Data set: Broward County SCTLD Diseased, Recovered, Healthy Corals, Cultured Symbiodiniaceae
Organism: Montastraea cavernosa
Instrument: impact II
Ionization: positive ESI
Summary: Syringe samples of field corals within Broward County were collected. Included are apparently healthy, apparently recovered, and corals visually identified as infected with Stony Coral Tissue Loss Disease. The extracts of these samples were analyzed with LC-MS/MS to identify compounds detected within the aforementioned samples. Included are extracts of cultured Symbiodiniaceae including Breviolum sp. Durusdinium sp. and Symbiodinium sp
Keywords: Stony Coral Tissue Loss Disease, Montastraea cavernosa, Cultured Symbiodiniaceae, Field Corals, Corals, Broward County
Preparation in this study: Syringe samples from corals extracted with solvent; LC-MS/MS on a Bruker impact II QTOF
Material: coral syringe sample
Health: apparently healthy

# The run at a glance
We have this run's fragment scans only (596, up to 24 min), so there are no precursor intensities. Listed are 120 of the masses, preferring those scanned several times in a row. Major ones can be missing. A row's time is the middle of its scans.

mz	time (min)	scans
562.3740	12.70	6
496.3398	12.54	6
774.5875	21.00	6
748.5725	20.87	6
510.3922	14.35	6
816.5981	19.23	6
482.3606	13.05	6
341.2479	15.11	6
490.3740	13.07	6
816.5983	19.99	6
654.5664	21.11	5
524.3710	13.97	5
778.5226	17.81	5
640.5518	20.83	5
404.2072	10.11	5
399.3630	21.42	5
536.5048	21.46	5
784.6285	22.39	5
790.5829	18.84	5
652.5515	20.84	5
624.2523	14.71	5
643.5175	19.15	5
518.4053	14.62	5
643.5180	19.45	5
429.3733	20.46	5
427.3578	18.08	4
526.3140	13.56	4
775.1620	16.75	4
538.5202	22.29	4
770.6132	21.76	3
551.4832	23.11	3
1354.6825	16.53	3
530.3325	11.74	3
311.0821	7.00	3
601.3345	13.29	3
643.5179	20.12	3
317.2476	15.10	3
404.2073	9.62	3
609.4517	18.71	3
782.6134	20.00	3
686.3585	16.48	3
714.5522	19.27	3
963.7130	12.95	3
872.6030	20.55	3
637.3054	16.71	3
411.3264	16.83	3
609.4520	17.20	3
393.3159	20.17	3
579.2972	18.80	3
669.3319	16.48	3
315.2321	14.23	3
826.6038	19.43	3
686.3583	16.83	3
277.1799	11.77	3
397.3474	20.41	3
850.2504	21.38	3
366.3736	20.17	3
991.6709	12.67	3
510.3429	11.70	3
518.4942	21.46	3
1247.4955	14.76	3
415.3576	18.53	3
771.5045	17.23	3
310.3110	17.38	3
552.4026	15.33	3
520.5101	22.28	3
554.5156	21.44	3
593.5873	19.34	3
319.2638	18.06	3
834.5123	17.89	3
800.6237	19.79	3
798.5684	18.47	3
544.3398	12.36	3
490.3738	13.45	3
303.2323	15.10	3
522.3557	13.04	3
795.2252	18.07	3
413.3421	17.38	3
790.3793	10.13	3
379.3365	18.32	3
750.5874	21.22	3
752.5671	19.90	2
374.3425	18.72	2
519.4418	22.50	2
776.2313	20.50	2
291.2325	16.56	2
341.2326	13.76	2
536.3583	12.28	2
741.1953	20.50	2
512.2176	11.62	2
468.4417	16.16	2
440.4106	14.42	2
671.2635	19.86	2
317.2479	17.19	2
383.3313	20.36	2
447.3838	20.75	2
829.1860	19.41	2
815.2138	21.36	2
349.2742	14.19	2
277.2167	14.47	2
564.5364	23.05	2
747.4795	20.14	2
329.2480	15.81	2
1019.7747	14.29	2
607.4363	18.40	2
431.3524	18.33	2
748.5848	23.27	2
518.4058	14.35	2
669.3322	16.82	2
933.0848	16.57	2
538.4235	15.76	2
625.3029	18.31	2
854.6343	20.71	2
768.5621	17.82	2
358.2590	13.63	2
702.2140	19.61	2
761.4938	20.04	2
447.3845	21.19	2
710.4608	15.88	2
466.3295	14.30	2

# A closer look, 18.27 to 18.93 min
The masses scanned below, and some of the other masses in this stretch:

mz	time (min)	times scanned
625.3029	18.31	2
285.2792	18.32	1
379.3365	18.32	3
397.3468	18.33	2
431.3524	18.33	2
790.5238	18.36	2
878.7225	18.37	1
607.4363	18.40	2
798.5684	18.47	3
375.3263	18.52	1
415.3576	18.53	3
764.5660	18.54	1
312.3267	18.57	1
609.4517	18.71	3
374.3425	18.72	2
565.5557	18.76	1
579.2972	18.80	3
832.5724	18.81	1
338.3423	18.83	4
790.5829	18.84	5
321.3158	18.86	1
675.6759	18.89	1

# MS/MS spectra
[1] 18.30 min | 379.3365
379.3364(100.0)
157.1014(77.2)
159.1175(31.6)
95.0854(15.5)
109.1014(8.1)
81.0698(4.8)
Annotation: Tentative composition C28H43+. Confidence 0.77.
Ranked candidates:
  Cc1c2c(cc3c1CCC1(C)C3CCC1C(C)CCC(C)C(C)C)CC(O)CC2 as [M+H-H2O]+ (7%)
  Cc1c2c(cc3c1CCC1(C)C3CCC1C(C)CCC(C)C(C)C)CCC=C2 as [M+H]+ (6%)
  other (87%)
Peak assignments:
  81.0698 = C6H9+
  95.0854 = C7H11+
  109.1014 = C8H13+
  157.1014 = C12H13+
  159.1175 = C12H15+
  379.3364 = precursor

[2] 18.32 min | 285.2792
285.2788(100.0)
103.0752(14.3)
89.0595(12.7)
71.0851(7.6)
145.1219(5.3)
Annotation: Likely formula C18H36O2 ([M+H]+, ion C18H37O2+). Confidence 0.79. Class: Fatty Acyls.
Peak assignments:
  71.0851 = C5H11+
  103.0752 = C5H11O2+
  145.1219 = C8H17O2+
  285.2788 = precursor

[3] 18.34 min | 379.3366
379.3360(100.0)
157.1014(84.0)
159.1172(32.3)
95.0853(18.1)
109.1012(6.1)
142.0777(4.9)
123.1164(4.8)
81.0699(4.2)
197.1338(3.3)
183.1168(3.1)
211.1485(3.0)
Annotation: Tentative composition C28H43+. Confidence 0.77.
Peak assignments:
  81.0699 = C6H9+
  95.0853 = C7H11+
  109.1012 = C8H13+
  123.1164 = C9H15+
  157.1014 = C12H13+
  159.1172 = C12H15+
  379.3360 = precursor

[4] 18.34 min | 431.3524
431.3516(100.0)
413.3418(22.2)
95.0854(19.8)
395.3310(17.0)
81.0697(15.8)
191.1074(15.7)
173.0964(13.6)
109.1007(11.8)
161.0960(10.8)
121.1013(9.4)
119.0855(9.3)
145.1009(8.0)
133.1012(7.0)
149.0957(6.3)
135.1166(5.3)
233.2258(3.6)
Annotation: Composition C28H47O3+; not identified further. Confidence 1.00. Class: Steroids and steroid derivatives.
Peak assignments:
  81.0697 = C6H9+
  95.0854 = C7H11+
  109.1007 = C8H13+
  119.0855 = C9H11+
  121.1013 = C9H13+
  133.1012 = C10H13+
  135.1166 = C10H15+
  145.1009 = C11H13+
  149.0957 = C10H13O+
  161.0960 = C11H13O+
  173.0964 = C12H13O+
  233.2258 = C17H29+
  395.3310 = C28H43O+ loss of 2 H2O
  413.3418 = C28H45O2+ loss of H2O
  431.3516 = precursor

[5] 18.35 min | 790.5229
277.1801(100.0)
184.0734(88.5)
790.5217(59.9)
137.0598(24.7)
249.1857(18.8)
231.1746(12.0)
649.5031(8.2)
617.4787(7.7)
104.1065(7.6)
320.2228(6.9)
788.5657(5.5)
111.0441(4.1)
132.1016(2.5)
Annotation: Low-mass fragments fit 137.0598 C8H9O2+, 104.1065 C5H14NO+. No formula scored well. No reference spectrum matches.

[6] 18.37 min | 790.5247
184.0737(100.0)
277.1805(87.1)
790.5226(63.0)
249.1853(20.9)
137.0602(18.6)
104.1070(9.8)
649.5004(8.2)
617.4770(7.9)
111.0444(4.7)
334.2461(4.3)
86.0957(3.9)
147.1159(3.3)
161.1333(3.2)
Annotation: Low-mass fragments fit 137.0602 C8H9O2+, 104.1070 C5H14NO+. No formula scored well. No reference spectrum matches.

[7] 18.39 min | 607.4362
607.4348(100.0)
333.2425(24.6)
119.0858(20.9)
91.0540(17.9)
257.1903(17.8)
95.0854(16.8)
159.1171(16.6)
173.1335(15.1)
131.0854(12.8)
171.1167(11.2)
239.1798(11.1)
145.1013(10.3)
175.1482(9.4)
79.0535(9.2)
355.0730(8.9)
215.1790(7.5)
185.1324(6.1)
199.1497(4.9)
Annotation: Tentative composition C39H59O5+. Confidence 0.76.
Peak assignments:
  79.0535 = C6H7+
  91.0540 = C7H7+
  95.0854 = C7H11+
  119.0858 = C9H11+
  131.0854 = C10H11+
  145.1013 = C11H13+
  159.1171 = C12H15+
  171.1167 = C13H15+
  175.1482 = C13H19+
  185.1324 = C14H17+
  215.1790 = C16H23+
  239.1798 = C18H23+
  257.1903 = C18H25O+
  333.2425 = C21H33O3+
  607.4348 = precursor

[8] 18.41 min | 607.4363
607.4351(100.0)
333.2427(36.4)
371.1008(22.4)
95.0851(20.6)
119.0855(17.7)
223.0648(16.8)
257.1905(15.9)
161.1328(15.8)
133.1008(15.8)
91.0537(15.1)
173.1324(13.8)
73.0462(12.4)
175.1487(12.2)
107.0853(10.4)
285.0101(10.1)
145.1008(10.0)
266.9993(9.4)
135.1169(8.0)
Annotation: Tentative composition C39H59O5+. Confidence 0.66.
Peak assignments:
  91.0537 = C7H7+
  95.0851 = C7H11+
  107.0853 = C8H11+
  119.0855 = C9H11+
  133.1008 = C10H13+
  135.1169 = C10H15+
  145.1008 = C11H13+
  161.1328 = C12H17+
  173.1324 = C13H17+
  175.1487 = C13H19+
  257.1905 = C18H25O+
  333.2427 = C21H33O3+
  607.4351 = precursor

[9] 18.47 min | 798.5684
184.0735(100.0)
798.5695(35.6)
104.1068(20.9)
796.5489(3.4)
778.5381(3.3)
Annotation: Likely the lipid PC 36:4;O (C44H80NO9P, [M+H]+). This scan alone may not settle the call. Confidence 0.72.
Peak assignments:
  104.1068 = C5H14NO+
  184.0735 = C5H15NO4P+
  798.5695 = precursor

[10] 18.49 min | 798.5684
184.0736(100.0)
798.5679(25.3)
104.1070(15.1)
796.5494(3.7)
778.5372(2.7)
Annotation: Likely the lipid PC 36:4;O (C44H80NO9P, [M+H]+). This scan alone may not settle the call. Confidence 0.73.
Peak assignments:
  104.1070 = C5H14NO+
  184.0736 = C5H15NO4P+
  798.5679 = precursor

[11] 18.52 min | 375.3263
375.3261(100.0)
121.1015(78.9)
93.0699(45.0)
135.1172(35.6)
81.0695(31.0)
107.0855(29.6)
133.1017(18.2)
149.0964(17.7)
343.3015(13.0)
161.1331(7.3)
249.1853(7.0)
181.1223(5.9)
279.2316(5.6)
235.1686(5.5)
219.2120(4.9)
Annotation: Tentative composition C25H43O2+. Confidence 0.77.
Peak assignments:
  81.0695 = C6H9+
  93.0699 = C7H9+
  107.0855 = C8H11+
  121.1015 = C9H13+
  133.1017 = C10H13+
  135.1172 = C10H15+
  149.0964 = C10H13O+
  161.1331 = C12H17+
  181.1223 = C11H17O2+
  235.1686 = C15H23O2+
  249.1853 = C16H25O2+
  279.2316 = C18H31O2+ loss of C7H12
  375.3261 = precursor

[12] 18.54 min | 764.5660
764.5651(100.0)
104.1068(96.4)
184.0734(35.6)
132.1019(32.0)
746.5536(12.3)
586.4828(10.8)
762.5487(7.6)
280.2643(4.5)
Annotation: Neutral losses: H2O to 746.5536. Low-mass fragments fit 132.1019 C6H14NO2+, 104.1068 C5H14NO+. Commonly read as 104.1068 (choline), though other structures fit. No formula scored well. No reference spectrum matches.

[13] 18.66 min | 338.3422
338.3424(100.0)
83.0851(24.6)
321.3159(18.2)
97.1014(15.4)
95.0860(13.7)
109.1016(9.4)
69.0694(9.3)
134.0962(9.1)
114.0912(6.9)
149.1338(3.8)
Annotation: Tentatively the lipid FA 22:1 amide (C22H43NO, [M+H]+). Confidence 0.50.
Peak assignments:
  69.0694 = C5H9+
  83.0851 = C6H11+
  95.0860 = C7H11+
  97.1014 = C7H13+
  109.1016 = C8H13+
  114.0912 = C6H12NO+
  321.3159 = C22H41O+ loss of NH3
  338.3424 = precursor

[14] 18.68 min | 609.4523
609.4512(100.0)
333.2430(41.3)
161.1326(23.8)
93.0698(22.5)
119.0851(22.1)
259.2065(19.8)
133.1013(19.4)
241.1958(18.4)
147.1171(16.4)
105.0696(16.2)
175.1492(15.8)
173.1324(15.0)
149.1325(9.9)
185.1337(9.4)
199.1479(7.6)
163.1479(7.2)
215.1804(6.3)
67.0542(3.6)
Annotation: Tentative composition C39H61O5+.
Peak assignments:
  67.0542 = C5H7+
  93.0698 = C7H9+
  105.0696 = C8H9+
  119.0851 = C9H11+
  133.1013 = C10H13+
  147.1171 = C11H15+
  149.1325 = C11H17+
  161.1326 = C12H17+
  163.1479 = C12H19+
  173.1324 = C13H17+
  199.1479 = C15H19+
  241.1958 = C18H25+
  333.2430 = C21H33O3+
  609.4512 = precursor

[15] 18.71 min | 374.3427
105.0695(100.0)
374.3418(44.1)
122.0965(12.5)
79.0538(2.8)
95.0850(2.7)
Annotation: Likely formula C25H43NO ([M+H]+, ion C25H44NO+). Confidence 1.00. Class: Fatty Acyls.
Peak assignments:
  105.0695 = C8H9+
  122.0965 = C8H12N+
  374.3418 = precursor

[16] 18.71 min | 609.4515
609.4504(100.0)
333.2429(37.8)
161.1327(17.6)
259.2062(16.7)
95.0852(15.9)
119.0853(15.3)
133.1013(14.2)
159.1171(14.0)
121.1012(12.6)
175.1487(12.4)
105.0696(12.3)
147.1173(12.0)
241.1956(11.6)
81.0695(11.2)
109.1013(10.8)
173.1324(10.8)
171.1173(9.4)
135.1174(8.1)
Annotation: Tentative composition C39H61O5+.
Peak assignments:
  81.0695 = C6H9+
  95.0852 = C7H11+
  105.0696 = C8H9+
  109.1013 = C8H13+
  119.0853 = C9H11+
  121.1012 = C9H13+
  133.1013 = C10H13+
  135.1174 = C10H15+
  147.1173 = C11H15+
  159.1171 = C12H15+
  161.1327 = C12H17+
  171.1173 = C13H15+
  173.1324 = C13H17+
  175.1487 = C13H19+
  241.1956 = C18H25+
  259.2062 = C18H27O+
  333.2429 = C21H33O3+
  609.4504 = precursor

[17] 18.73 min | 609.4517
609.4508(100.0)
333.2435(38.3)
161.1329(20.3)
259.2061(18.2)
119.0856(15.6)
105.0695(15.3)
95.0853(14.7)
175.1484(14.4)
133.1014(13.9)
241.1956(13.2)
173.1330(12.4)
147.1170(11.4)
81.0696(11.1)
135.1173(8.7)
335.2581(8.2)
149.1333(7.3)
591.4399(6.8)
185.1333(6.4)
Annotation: Tentative composition C39H61O5+. Confidence 0.78. Class: Glycerolipids.
Peak assignments:
  81.0696 = C6H9+
  95.0853 = C7H11+
  105.0695 = C8H9+
  119.0856 = C9H11+
  133.1014 = C10H13+
  135.1173 = C10H15+
  147.1170 = C11H15+
  161.1329 = C12H17+
  173.1330 = C13H17+
  175.1484 = C13H19+
  241.1956 = C18H25+
  259.2061 = C18H27O+
  335.2581 = C21H35O3+
  591.4399 = C39H59O4+ loss of H2O
  609.4508 = precursor

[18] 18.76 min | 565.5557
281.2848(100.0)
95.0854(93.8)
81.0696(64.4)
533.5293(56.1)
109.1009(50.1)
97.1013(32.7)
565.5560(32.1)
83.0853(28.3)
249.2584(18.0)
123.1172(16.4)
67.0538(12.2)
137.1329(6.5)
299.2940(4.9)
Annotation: Tentative composition C37H73O3+. Confidence 0.60.
Peak assignments:
  67.0538 = C5H7+
  81.0696 = C6H9+
  83.0853 = C6H11+
  95.0854 = C7H11+
  97.1013 = C7H13+
  109.1009 = C8H13+
  123.1172 = C9H15+
  137.1329 = C10H17+
  299.2940 = C19H39O2+
  533.5293 = C36H69O2+ loss of CH4O
  565.5560 = precursor

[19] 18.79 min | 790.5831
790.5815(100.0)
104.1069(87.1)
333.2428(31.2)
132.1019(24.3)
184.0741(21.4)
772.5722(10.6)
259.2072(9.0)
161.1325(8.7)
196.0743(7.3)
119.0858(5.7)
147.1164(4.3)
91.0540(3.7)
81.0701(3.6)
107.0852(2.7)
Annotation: Neutral losses: H2O to 772.5722. Low-mass fragments fit 161.1325 C12H17+, 132.1019 C6H14NO2+, 119.0858 C9H11+, 104.1069 C5H14NO+. Commonly read as 104.1069 (choline), though other structures fit. No formula scored well. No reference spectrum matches.

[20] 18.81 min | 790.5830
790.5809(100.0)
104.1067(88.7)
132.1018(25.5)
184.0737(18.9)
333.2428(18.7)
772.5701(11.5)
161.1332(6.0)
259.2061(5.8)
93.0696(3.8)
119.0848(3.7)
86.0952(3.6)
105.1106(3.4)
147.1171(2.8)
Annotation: Neutral losses: H2O to 772.5701. Low-mass fragments fit 132.1018 C6H14NO2+, 104.1067 C5H14NO+. Commonly read as 104.1067 (choline), though other structures fit. No formula scored well. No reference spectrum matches.

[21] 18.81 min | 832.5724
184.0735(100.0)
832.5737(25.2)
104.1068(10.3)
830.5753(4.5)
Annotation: [M+H]+ of C44H82NO11P; a weak lead is p-isopgf2-pc, CCCCCCCCCCCCCCCC(=O)OCC(COP(=O)([O-])OCC[N+](C)(C)C)OC(=O)CCCC=CCC1C(O)CC(O)C1C=CC(O)CCCCC or something close to it. Confidence 0.51.
Ranked candidates for C44H82NO11P [M+H]+:
  p-isopgf2-pc, CCCCCCCCCCCCCCCC(=O)OCC(COP(=O)([O-])OCC[N+](C)(C)C)OC(=O)CCCC=CCC1C(O)CC(O)C1C=CC(O)CCCCC (33%)
  CCC=CCC(O)C=CC1OC(O)CC(O)C1CC=CCCCC(=O)OC(COCCCCCCCCCCCCCCCC)COP(=O)([O-])OCC[N+](C)(C)C (5%)
  other (62%)
Peak assignments:
  104.1068 = C5H14NO+
  184.0735 = C5H15NO4P+
  832.5737 = precursor

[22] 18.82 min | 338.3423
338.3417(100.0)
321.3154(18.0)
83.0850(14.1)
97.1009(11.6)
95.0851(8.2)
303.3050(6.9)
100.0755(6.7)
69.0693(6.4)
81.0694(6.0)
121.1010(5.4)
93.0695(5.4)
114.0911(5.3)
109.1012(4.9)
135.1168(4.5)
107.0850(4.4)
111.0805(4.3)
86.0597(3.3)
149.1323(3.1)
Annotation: Likely formula C22H43NO ([M+H]+, ion C22H44NO+). Confidence 0.95. Class: Fatty Acyls.
Peak assignments:
  69.0693 = C5H9+
  81.0694 = C6H9+
  83.0850 = C6H11+
  86.0597 = C4H8NO+
  93.0695 = C7H9+
  95.0851 = C7H11+
  97.1009 = C7H13+
  100.0755 = C5H10NO+
  107.0850 = C8H11+
  109.1012 = C8H13+
  111.0805 = C7H11O+
  114.0911 = C6H12NO+
  121.1010 = C9H13+
  135.1168 = C10H15+
  149.1323 = C11H17+
  303.3050 = C22H39+ loss of H2O + NH3
  321.3154 = C22H41O+ loss of NH3
  338.3417 = precursor

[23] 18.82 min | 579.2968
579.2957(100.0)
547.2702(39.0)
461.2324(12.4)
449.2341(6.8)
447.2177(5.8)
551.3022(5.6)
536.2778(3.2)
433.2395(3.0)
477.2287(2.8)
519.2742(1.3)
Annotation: Likely formula C35H38N4O4 ([M+H]+, ion C35H39N4O4+). Confidence 0.92. Class: Tetrapyrroles and derivatives.
Ranked candidates for C35H38N4O4 [M+H]+:
  C=Cc1c2[nH]c(c1C)C=C1NC(=C3c4[nH]c(c(C)c4C(=O)C3C(=O)OC)C=c3[nH]c(c(C)c3CC)=C2)C(CCC=O)C1C (26%)
  C=Cc1c2[nH]c(c1C)C=C1NC(=C3c4[nH]c(c(C)c4C(=O)C3C(=O)OC)C=c3[nH]c(c(C=O)c3CC)=C2)C(CCC)C1C (7%)
  C=C1C(=O)c2c(C)c3cc4nc(cc5nc(cc6[nH]c(c1c2[nH]3)C(CCC(=O)OC)C6C)C(C)=C5COC)C(C)=C4CC (6%)
  other (61%)
Peak assignments:
  447.2177 = C29H27N4O+
  461.2324 = C30H29N4O+
  477.2287 = C30H29N4O2+
  547.2702 = C34H35N4O3+ loss of CH4O
  551.3022 = C34H39N4O3+ loss of CO
  579.2957 = precursor

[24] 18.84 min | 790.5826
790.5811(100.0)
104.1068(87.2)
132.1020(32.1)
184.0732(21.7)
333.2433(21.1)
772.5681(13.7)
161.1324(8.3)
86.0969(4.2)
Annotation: Neutral losses: H2O to 772.5681. Low-mass fragments fit 161.1324 C12H17+, 132.1020 C6H14NO2+, 104.1068 C5H14NO+. Commonly read as 104.1068 (choline), though other structures fit. No formula scored well. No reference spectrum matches.

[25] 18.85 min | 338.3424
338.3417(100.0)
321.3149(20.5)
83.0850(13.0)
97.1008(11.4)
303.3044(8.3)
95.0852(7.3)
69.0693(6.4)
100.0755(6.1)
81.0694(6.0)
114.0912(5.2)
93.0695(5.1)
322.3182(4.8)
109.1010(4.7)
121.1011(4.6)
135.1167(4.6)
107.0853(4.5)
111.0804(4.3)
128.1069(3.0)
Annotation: Composition C22H44NO+; not identified further. Confidence 1.00. Class: Fatty Acyls.
Peak assignments:
  69.0693 = C5H9+
  81.0694 = C6H9+
  83.0850 = C6H11+
  93.0695 = C7H9+
  95.0852 = C7H11+
  97.1008 = C7H13+
  100.0755 = C5H10NO+
  107.0853 = C8H11+
  109.1010 = C8H13+
  111.0804 = C7H11O+
  114.0912 = C6H12NO+
  121.1011 = C9H13+
  128.1069 = C7H14NO+
  135.1167 = C10H15+
  303.3044 = C22H39+ loss of H2O + NH3
  321.3149 = C22H41O+ loss of NH3
  338.3417 = precursor

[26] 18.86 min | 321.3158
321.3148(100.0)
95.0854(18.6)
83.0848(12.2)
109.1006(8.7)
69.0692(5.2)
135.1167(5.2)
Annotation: Tentative composition C22H41O+. Confidence 0.89.
Peak assignments:
  69.0692 = C5H9+
  83.0848 = C6H11+
  95.0854 = C7H11+
  109.1006 = C8H13+
  135.1167 = C10H15+
  321.3148 = precursor

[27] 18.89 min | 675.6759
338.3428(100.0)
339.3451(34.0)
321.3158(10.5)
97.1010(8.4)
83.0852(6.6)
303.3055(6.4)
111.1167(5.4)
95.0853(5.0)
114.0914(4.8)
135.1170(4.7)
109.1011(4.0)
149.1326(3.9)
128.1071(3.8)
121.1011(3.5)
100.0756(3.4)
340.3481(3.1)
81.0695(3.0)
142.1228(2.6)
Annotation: Composition C44H87N2O2+; not identified further.

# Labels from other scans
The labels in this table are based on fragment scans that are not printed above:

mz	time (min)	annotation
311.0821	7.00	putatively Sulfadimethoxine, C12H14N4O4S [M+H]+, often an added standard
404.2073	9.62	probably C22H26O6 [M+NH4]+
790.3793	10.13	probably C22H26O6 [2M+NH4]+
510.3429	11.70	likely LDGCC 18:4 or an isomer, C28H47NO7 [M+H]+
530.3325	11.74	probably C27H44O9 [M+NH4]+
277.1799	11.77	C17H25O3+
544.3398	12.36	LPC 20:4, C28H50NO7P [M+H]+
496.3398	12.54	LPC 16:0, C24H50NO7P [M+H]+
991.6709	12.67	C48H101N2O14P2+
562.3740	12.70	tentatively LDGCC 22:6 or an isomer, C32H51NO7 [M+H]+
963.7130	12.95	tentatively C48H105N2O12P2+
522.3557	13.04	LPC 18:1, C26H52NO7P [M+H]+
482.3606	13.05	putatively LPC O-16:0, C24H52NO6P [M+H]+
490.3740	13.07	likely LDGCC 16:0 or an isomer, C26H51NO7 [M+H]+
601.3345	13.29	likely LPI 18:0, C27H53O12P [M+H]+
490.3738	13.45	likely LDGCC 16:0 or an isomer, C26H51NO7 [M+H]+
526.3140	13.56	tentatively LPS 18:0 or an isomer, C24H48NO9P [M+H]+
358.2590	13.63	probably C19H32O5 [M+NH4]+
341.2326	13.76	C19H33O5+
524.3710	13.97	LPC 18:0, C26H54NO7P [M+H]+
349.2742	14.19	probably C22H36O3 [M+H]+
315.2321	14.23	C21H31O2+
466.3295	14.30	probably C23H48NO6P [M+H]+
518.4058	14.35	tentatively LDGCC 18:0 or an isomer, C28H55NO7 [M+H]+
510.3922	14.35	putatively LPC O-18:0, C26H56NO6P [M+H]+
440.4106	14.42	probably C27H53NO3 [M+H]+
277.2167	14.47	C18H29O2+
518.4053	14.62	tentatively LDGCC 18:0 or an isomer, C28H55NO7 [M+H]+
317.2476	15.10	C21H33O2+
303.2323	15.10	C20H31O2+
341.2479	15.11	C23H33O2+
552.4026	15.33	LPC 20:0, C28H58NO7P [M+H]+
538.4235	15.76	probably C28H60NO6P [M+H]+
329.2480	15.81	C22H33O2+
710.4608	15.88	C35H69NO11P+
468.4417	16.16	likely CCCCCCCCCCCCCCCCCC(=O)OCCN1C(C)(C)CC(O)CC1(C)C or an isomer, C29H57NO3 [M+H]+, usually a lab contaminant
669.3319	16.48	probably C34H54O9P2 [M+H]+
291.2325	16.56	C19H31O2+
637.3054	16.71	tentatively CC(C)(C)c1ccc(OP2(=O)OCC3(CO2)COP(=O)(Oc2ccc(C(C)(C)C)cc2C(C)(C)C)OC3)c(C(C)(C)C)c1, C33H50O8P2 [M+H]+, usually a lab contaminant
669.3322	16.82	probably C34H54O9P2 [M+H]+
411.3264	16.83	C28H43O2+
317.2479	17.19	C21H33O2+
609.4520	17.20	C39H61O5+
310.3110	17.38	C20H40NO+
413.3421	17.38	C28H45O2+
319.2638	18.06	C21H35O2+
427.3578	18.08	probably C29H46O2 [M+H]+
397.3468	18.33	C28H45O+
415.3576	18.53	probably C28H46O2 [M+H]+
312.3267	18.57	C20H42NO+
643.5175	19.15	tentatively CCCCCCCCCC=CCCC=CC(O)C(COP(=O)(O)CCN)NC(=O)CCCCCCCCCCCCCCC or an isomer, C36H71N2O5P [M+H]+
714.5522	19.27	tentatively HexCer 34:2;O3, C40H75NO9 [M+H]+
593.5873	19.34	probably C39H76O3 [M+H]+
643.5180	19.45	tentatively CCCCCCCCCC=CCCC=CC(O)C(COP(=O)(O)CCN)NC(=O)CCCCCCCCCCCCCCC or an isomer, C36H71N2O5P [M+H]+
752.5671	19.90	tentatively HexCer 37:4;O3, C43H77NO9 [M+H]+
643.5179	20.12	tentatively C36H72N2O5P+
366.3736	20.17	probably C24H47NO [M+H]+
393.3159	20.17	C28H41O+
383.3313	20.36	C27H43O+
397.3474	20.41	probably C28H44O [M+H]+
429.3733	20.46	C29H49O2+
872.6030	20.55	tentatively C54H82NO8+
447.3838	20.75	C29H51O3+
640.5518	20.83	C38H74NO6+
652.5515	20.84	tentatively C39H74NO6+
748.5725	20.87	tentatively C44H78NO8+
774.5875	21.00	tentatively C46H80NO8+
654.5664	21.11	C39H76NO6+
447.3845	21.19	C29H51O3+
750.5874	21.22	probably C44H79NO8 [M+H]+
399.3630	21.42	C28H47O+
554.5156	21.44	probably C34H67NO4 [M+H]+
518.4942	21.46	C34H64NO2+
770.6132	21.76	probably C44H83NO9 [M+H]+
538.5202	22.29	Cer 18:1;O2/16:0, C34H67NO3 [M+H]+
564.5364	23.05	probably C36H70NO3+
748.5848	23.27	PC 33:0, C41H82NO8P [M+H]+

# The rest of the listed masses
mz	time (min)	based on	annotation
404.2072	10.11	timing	probably [M+NH4]+ of the molecule that gives 790.3793 (C22H26O6)
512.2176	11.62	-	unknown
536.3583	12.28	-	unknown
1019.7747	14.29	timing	probably [2M+H]+ of the molecule that gives 510.3922 (putatively LPC O-18:0)
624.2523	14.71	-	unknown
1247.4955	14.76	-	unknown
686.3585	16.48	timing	probably [M+NH4]+ of the molecule that gives 669.3319 (C34H54O9P2)
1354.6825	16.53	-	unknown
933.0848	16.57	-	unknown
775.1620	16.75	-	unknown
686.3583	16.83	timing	probably [M+NH4]+ of the molecule that gives 669.3322 (C34H54O9P2)
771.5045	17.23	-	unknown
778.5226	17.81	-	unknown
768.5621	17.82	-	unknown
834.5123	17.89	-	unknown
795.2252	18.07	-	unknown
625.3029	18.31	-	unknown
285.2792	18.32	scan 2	probably C18H36O2 [M+H]+
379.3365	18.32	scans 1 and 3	tentatively C28H43+
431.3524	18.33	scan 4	C28H47O3+
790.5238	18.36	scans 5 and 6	unknown
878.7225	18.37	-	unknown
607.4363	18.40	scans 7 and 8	tentatively C39H59O5+
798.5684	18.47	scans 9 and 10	likely PC 36:4;O, C44H80NO9P [M+H]+
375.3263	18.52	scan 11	tentatively C25H43O2+
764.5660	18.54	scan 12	unknown
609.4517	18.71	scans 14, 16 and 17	tentatively C39H61O5+
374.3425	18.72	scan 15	probably C25H43NO [M+H]+
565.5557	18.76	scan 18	tentatively C37H73O3+
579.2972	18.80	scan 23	probably C35H38N4O4 [M+H]+
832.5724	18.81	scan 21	tentatively p-isopgf2-pc or an isomer, C44H82NO11P [M+H]+
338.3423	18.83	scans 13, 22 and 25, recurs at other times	tentatively FA 22:1 amide, C22H43NO [M+H]+, usually a lab contaminant (perhaps background, or a peak's tail)
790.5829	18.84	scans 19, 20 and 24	unknown
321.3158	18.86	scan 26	tentatively C22H41O+
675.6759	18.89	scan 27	probably C44H87N2O2+
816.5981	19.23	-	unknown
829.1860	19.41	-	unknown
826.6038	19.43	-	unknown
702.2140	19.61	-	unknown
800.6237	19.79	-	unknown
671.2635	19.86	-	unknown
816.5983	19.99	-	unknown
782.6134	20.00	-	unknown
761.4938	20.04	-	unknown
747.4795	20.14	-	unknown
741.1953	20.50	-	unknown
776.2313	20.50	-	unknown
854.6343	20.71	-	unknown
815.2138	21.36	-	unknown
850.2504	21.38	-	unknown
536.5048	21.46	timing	probably [M+H-H2O]+ of the molecule that gives 554.5156 (C34H67NO4)
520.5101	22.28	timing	probably [M+H-H2O]+ of the molecule that gives 538.5202 (Cer 18:1;O2/16:0)
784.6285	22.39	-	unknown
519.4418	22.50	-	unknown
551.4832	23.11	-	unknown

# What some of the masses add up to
- At 10.13 min, 2 masses probably come from one molecule, C22H26O6: 790.3793 [2M+NH4]+ and 404.2072 [M+NH4]+.
- At 14.35 min, 2 masses probably come from one molecule, putatively LPC O-18:0 (C26H56NO6P): 510.3922 [M+H]+ and 1019.7747 [2M+H]+.
- At 16.48 min, 2 masses probably come from one molecule, C34H54O9P2: 669.3319 [M+H]+ and 686.3585 [M+NH4]+.
- At 16.82 min, 2 masses probably come from one molecule, C34H54O9P2: 669.3322 [M+H]+ and 686.3583 [M+NH4]+.
- At 21.44 min, 2 masses probably come from one molecule, C34H67NO4: 554.5156 [M+H]+ and 536.5048 [M+H-H2O]+.
- At 22.29 min, 2 masses probably come from one molecule, Cer 18:1;O2/16:0 (C34H67NO3): 538.5202 [M+H]+ and 520.5101 [M+H-H2O]+.